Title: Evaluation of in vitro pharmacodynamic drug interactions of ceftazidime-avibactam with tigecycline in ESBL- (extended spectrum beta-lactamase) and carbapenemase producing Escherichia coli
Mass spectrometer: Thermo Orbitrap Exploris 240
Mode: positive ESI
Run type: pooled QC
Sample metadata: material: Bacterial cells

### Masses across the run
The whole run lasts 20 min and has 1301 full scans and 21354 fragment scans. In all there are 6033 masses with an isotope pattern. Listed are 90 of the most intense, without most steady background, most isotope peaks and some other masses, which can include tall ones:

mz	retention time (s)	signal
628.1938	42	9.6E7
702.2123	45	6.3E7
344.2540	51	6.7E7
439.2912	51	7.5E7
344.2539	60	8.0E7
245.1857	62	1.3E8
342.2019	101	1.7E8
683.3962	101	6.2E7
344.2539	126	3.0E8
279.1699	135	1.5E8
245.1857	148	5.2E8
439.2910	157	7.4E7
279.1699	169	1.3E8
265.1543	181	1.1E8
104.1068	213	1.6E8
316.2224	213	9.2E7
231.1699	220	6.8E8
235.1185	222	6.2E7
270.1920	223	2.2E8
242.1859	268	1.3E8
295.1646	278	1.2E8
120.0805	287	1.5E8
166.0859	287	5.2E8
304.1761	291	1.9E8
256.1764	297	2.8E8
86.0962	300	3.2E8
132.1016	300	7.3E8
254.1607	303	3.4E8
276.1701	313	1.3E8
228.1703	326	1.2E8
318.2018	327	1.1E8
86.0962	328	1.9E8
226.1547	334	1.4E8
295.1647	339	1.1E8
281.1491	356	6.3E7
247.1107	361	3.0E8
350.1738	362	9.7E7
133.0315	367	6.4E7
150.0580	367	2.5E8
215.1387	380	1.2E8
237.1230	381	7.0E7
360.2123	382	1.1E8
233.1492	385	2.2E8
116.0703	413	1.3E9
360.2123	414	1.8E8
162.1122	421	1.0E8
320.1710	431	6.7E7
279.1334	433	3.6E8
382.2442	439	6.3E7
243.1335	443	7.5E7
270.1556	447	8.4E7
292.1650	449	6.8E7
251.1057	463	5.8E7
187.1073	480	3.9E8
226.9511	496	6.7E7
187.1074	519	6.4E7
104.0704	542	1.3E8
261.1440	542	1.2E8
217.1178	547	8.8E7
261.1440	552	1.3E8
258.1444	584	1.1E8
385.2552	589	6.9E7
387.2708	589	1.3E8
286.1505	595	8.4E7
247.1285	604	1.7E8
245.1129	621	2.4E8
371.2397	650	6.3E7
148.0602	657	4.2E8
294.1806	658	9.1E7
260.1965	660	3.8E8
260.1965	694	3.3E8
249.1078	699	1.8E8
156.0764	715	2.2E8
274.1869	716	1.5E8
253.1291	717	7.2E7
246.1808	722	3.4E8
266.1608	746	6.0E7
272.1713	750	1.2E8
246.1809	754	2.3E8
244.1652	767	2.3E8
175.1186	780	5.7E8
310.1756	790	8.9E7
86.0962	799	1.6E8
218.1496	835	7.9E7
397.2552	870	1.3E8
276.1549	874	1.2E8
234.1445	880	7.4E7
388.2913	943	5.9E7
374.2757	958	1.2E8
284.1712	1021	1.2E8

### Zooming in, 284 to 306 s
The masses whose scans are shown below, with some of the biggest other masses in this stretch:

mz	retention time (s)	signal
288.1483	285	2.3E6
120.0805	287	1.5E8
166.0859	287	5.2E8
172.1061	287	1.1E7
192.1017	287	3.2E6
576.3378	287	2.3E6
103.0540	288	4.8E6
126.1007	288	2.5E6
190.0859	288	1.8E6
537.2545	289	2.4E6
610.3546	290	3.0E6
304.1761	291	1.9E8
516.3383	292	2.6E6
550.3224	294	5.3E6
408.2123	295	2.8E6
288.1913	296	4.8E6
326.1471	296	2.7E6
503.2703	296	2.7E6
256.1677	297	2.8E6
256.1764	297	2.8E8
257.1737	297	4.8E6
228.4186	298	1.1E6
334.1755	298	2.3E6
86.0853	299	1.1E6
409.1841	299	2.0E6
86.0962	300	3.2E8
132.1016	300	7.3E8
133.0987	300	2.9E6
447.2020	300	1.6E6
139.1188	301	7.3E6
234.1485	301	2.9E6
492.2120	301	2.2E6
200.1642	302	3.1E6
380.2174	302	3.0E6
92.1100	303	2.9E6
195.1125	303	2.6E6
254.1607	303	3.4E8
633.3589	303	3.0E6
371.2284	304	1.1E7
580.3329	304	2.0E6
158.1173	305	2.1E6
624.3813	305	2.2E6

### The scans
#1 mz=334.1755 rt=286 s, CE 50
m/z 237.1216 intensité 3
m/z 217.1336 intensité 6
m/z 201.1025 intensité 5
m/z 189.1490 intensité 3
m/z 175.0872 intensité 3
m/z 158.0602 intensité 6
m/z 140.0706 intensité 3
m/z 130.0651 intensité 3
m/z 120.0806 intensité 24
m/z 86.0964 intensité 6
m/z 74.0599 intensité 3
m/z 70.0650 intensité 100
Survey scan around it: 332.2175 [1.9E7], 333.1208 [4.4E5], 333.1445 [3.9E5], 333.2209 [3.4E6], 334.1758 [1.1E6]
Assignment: [M+H]+ of C17H23N3O4; a weak lead is Pro-Phe-Ala, CC(NC(=O)C(Cc1ccccc1)NC(=O)C1CCCN1)C(=O)O or something close to it.
Peak formulas, by exact mass: 217.1336 C13H17N2O+; 201.1025 C12H13N2O+; 158.0602 C10H8NO+; 120.0806 C8H10N+; 86.0964 C5H12N+; 70.0650 C4H8N+

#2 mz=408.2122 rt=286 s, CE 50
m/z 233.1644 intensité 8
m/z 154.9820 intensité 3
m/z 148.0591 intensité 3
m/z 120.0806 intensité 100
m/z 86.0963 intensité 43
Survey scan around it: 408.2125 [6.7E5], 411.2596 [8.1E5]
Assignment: Tentative composition C20H30N3O6+.
Structure candidates for C20H29N3O6 [M+H]+, most likely first: Phe-Leu-Glu, CC(C)CC(NC(=O)C(N)Cc1ccccc1)C(=O)NC(CCC(=O)O)C(=O)O 0.11; Phe-Ile-Glu, CCC(C)C(NC(=O)C(N)Cc1ccccc1)C(=O)NC(CCC(=O)O)C(=O)O 0.04; not listed 0.85
Peak formulas, by exact mass: 233.1644 C14H21N2O+; 120.0806 C8H10N+; 86.0963 C5H12N+

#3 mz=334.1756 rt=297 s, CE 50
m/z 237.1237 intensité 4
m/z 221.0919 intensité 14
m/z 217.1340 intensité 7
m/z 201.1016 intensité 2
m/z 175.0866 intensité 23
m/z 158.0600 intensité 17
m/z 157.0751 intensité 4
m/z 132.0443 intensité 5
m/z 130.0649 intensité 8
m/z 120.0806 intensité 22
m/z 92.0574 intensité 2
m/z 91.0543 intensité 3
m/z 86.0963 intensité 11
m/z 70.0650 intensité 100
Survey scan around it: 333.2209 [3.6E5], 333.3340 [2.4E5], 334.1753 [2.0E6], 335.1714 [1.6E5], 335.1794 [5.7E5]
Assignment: [M+H]+ of C17H23N3O4; a weak lead is Pro-Phe-Ala, CC(NC(=O)C(Cc1ccccc1)NC(=O)C1CCCN1)C(=O)O or something close to it.
Peak formulas, by exact mass: 221.0919 C11H13N2O3+; 217.1340 C13H17N2O+; 175.0866 C10H11N2O+; 158.0600 C10H8NO+; 157.0751 C10H9N2+; 132.0443 C8H6NO+; 130.0649 C9H8N+; 120.0806 C8H10N+; 86.0963 C5H12N+; 70.0650 C4H8N+

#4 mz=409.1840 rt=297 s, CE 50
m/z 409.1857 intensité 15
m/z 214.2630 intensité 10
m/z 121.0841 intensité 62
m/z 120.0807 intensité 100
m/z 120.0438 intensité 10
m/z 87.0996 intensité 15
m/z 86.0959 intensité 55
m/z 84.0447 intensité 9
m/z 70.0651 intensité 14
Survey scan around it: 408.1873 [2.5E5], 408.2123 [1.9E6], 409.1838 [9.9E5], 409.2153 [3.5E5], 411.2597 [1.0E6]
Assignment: Ion C17H30KN4O5+, likely [M+K]+ of C17H30N4O5; structure open. Class: Polypeptides. Another ion of the same compound would help confirm this.
Peak formulas, by exact mass: 409.1857 precursor; 120.0807 C8H10N+; 120.0438 C7H6NO+; 86.0959 C5H12N+; 84.0447 C4H6NO+; 70.0651 C4H8N+

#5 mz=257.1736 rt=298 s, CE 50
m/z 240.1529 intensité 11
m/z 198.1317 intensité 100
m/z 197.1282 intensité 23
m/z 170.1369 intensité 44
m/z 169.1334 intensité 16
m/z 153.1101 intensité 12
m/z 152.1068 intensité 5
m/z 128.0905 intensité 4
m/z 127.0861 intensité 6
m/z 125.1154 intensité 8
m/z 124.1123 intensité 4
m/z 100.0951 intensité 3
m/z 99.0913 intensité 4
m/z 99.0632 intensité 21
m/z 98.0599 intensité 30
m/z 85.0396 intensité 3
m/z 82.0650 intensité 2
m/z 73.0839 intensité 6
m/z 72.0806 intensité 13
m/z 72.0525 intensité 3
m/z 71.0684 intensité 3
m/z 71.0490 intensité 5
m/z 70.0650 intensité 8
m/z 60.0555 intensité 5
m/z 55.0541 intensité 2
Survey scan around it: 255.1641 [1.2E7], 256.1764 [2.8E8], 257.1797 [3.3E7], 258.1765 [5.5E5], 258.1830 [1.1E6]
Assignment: By mass alone: 72.0806 C4H10N+, 71.0490 C4H7O+, 70.0650 C4H8N+. The spectrum may be mixed.

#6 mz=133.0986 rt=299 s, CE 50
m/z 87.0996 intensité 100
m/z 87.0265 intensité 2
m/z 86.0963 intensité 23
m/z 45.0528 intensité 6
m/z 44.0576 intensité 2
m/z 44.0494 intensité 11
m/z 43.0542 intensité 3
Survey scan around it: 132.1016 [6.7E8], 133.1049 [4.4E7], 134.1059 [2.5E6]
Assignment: By mass alone: 86.0963 C5H12N+, 44.0494 C2H6N+. Possible markers: 86.0963 (leucine or isoleucine immonium). The spectrum may be mixed.

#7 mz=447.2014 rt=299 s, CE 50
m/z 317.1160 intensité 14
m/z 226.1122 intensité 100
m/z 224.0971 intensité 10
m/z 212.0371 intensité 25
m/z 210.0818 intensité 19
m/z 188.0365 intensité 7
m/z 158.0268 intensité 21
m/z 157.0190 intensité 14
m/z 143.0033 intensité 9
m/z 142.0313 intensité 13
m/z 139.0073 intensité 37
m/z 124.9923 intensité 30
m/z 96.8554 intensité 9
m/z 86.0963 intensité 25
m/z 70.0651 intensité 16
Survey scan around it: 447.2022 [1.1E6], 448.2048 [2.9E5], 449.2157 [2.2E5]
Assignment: By mass alone: 86.0963 C5H12N+, 70.0651 C4H8N+. Possible markers: 86.0963 (leucine or isoleucine immonium), 70.0651 (proline immonium).

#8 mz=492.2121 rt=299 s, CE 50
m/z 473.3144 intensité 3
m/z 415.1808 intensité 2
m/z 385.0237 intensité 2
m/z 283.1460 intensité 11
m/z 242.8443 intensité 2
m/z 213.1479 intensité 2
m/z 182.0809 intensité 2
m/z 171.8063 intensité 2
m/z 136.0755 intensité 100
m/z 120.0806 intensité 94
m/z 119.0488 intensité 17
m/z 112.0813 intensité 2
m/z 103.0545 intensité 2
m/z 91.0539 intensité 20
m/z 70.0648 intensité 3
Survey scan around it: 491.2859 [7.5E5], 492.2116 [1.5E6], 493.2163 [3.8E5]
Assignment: Ion C27H30N3O6+, likely [M+H]+ of C27H29N3O6; structure open. Class: Polypeptides.
Structure candidates for C27H29N3O6 [M+H]+, most likely first: Tyr-Phe-Tyr, NC(Cc1ccc(O)cc1)C(=O)NC(Cc1ccccc1)C(=O)NC(Cc1ccc(O)cc1)C(=O)O 0.26; Phe-Tyr-Tyr, NC(Cc1ccccc1)C(=O)NC(Cc1ccc(O)cc1)C(=O)NC(Cc1ccc(O)cc1)C(=O)O 0.19; not listed 0.55
Peak formulas, by exact mass: 136.0755 C8H10NO+; 120.0806 C8H10N+; 119.0488 C8H7O+; 91.0539 C7H7+

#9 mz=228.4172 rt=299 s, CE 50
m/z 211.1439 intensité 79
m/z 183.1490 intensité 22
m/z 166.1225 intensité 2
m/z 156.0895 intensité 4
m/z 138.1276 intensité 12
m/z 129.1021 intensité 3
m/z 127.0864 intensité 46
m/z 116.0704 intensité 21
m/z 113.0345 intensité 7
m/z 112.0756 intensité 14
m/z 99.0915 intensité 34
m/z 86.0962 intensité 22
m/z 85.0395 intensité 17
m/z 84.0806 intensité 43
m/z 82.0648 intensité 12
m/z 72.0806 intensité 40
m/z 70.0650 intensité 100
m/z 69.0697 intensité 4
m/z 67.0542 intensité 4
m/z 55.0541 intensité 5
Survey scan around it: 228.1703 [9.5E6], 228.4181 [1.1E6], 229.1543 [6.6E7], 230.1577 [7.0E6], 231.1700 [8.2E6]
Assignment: No annotation. The spectrum may be mixed.

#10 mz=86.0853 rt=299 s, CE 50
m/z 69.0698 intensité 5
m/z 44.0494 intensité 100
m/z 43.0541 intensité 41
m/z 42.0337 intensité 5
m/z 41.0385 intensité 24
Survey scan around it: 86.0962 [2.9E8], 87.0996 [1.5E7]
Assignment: By mass alone: 44.0494 C2H6N+, 43.0541 C3H7+, 42.0337 C2H4N+, 41.0385 C3H5+. The spectrum may be mixed.

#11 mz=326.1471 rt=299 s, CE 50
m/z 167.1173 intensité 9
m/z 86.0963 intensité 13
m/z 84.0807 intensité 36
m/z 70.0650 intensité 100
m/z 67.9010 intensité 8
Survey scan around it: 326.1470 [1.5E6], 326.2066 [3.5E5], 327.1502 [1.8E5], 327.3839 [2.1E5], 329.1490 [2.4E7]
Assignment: Ion C13H25KN3O4+, likely [M+K]+ of C13H25N3O4; structure open. Another ion of the same compound would help confirm this.
Peak formulas, by exact mass: 167.1173 C9H15N2O+; 86.0963 C5H12N+; 84.0807 C5H10N+; 70.0650 C4H8N+

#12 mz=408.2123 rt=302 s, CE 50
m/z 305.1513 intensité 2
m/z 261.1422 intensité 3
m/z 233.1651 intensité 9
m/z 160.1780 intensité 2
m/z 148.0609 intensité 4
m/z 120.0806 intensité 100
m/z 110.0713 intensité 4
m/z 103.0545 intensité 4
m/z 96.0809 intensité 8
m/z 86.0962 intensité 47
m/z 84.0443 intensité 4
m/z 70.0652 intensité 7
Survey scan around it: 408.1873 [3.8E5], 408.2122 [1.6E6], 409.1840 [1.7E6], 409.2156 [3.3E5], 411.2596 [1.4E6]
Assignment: Ion C20H30N3O6+, likely [M+H]+ of C20H29N3O6; structure open. Class: Polypeptides.
Structure candidates for C20H29N3O6 [M+H]+, most likely first: Leu-Phe-Glu, CC(C)CC(N)C(=O)NC(Cc1ccccc1)C(=O)NC(CCC(=O)O)C(=O)O 0.28; Ile-Phe-Glu, CCC(C)C(N)C(=O)NC(Cc1ccccc1)C(=O)NC(CCC(=O)O)C(=O)O 0.17; not listed 0.55
Peak formulas, by exact mass: 233.1651 C14H21N2O+; 120.0806 C8H10N+; 96.0809 C6H10N+; 86.0962 C5H12N+; 70.0652 C4H8N+

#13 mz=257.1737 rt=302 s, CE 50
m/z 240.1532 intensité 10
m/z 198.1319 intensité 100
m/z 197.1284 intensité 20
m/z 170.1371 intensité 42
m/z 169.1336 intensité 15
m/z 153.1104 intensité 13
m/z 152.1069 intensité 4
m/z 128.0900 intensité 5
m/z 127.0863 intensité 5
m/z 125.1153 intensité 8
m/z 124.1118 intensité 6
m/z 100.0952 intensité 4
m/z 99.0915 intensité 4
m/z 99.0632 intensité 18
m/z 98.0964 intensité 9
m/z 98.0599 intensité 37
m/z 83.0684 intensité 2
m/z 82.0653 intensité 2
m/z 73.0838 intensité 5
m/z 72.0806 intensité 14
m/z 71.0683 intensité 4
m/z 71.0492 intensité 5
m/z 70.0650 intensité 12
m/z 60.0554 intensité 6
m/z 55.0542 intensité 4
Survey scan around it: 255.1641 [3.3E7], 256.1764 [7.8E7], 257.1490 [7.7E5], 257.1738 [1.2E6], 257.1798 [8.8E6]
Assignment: By mass alone: 124.1118 C8H14N+, 98.0964 C6H12N+, 72.0806 C4H10N+, 70.0650 C4H8N+. The spectrum may be mixed.

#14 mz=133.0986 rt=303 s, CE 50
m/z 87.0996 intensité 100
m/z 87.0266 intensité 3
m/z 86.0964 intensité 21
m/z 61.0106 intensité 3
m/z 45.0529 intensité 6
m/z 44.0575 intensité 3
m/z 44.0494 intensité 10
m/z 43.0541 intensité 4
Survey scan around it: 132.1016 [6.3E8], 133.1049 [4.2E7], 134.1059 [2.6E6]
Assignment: By mass alone: 86.0964 C5H12N+, 44.0494 C2H6N+. Possible markers: 86.0964 (leucine or isoleucine immonium). The spectrum may be mixed.

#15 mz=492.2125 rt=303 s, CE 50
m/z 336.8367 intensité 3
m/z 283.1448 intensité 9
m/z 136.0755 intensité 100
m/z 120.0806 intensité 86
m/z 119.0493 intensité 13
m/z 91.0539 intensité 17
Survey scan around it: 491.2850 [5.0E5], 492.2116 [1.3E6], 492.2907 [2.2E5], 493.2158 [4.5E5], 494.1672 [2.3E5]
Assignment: Ion C27H30N3O6+, likely [M+H]+ of C27H29N3O6; structure open. Class: Polypeptides.
Structure candidates for C27H29N3O6 [M+H]+, most likely first: Tyr-Phe-Tyr, NC(Cc1ccc(O)cc1)C(=O)NC(Cc1ccccc1)C(=O)NC(Cc1ccc(O)cc1)C(=O)O 0.26; Phe-Tyr-Tyr, NC(Cc1ccccc1)C(=O)NC(Cc1ccc(O)cc1)C(=O)NC(Cc1ccc(O)cc1)C(=O)O 0.19; not listed 0.55
Peak formulas, by exact mass: 283.1448 C17H19N2O2+; 136.0755 C8H10NO+; 120.0806 C8H10N+; 119.0493 C8H7O+; 91.0539 C7H7+

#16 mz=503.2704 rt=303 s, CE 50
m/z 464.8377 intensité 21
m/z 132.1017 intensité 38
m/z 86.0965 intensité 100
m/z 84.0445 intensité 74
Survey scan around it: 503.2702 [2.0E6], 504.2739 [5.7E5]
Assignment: Tentative composition C22H39N4O9+.
Peak formulas, by exact mass: 132.1017 C6H14NO2+; 86.0965 C5H12N+; 84.0445 C4H6NO+

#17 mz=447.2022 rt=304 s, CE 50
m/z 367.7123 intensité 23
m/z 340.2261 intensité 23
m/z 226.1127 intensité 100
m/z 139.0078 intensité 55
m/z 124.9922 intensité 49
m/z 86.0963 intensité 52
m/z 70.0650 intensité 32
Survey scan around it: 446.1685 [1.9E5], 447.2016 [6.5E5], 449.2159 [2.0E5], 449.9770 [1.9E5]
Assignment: By mass alone: 86.0963 C5H12N+, 70.0650 C4H8N+. Possible markers: 86.0963 (leucine or isoleucine immonium), 70.0650 (proline immonium).

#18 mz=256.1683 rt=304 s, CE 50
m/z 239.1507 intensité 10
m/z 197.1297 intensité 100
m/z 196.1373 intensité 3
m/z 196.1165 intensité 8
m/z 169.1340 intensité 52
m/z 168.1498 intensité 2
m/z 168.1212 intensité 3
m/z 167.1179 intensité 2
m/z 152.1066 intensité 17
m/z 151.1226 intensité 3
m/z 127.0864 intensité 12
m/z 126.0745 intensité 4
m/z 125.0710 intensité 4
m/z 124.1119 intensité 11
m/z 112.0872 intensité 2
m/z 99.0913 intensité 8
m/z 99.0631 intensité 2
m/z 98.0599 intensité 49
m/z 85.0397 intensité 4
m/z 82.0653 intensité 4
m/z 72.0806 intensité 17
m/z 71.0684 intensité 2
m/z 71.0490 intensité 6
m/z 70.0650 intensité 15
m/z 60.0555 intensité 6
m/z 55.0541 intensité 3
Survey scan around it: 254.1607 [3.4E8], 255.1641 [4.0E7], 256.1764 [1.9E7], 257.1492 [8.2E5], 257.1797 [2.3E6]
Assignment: By mass alone: 152.1066 C9H14NO+, 124.1119 C8H14N+, 98.0599 C5H8NO+, 72.0806 C4H10N+, 71.0490 C4H7O+, 70.0650 C4H8N+. Possible markers: 70.0650 (proline immonium). The spectrum may be mixed.

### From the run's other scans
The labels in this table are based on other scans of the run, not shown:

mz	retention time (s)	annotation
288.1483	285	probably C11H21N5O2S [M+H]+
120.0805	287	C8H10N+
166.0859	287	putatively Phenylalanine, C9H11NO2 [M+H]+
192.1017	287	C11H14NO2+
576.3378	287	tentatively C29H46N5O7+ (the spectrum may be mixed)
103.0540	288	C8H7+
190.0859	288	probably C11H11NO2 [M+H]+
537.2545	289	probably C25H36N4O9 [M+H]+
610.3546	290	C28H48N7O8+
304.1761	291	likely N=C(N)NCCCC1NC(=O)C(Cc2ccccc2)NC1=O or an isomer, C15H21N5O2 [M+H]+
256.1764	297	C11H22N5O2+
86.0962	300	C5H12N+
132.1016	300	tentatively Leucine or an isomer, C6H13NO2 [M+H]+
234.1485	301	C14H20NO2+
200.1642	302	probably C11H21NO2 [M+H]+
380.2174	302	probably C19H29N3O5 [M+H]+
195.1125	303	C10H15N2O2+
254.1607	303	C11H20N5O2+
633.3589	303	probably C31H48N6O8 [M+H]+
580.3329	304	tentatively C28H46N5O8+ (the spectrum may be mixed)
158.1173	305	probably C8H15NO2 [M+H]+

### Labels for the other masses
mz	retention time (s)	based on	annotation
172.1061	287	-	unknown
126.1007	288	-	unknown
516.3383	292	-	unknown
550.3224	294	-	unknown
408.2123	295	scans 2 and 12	probably C20H29N3O6 [M+H]+
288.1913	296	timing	probably [M+H]+ of the molecule that gives 326.1471 (C13H25N3O4)
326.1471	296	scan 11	probably C13H25N3O4 [M+K]+
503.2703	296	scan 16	tentatively C22H39N4O9+
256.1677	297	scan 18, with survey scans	probably an isotope peak of 254.1607
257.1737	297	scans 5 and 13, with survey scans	probably an isotope peak of 256.1764
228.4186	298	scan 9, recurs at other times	unknown (perhaps background, or a peak's tail)
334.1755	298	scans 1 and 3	tentatively Pro-Phe-Ala or an isomer, C17H23N3O4 [M+H]+
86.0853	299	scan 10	unknown
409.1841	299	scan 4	probably C17H30N4O5 [M+K]+
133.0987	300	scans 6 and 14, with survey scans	probably an isotope peak of 132.1016
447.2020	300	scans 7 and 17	unknown
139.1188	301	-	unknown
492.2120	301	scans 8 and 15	probably C27H29N3O6 [M+H]+
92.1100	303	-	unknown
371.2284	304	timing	probably [M+H]+ of the molecule that gives 409.1841 (C17H30N4O5)
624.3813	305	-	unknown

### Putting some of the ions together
- At 296 s, 2 masses probably come from one molecule, C13H25N3O4: 326.1471 [M+K]+ and 288.1913 [M+H]+.
- At 299 s, 2 masses probably come from one molecule, C17H30N4O5: 409.1841 [M+K]+ and 371.2284 [M+H]+.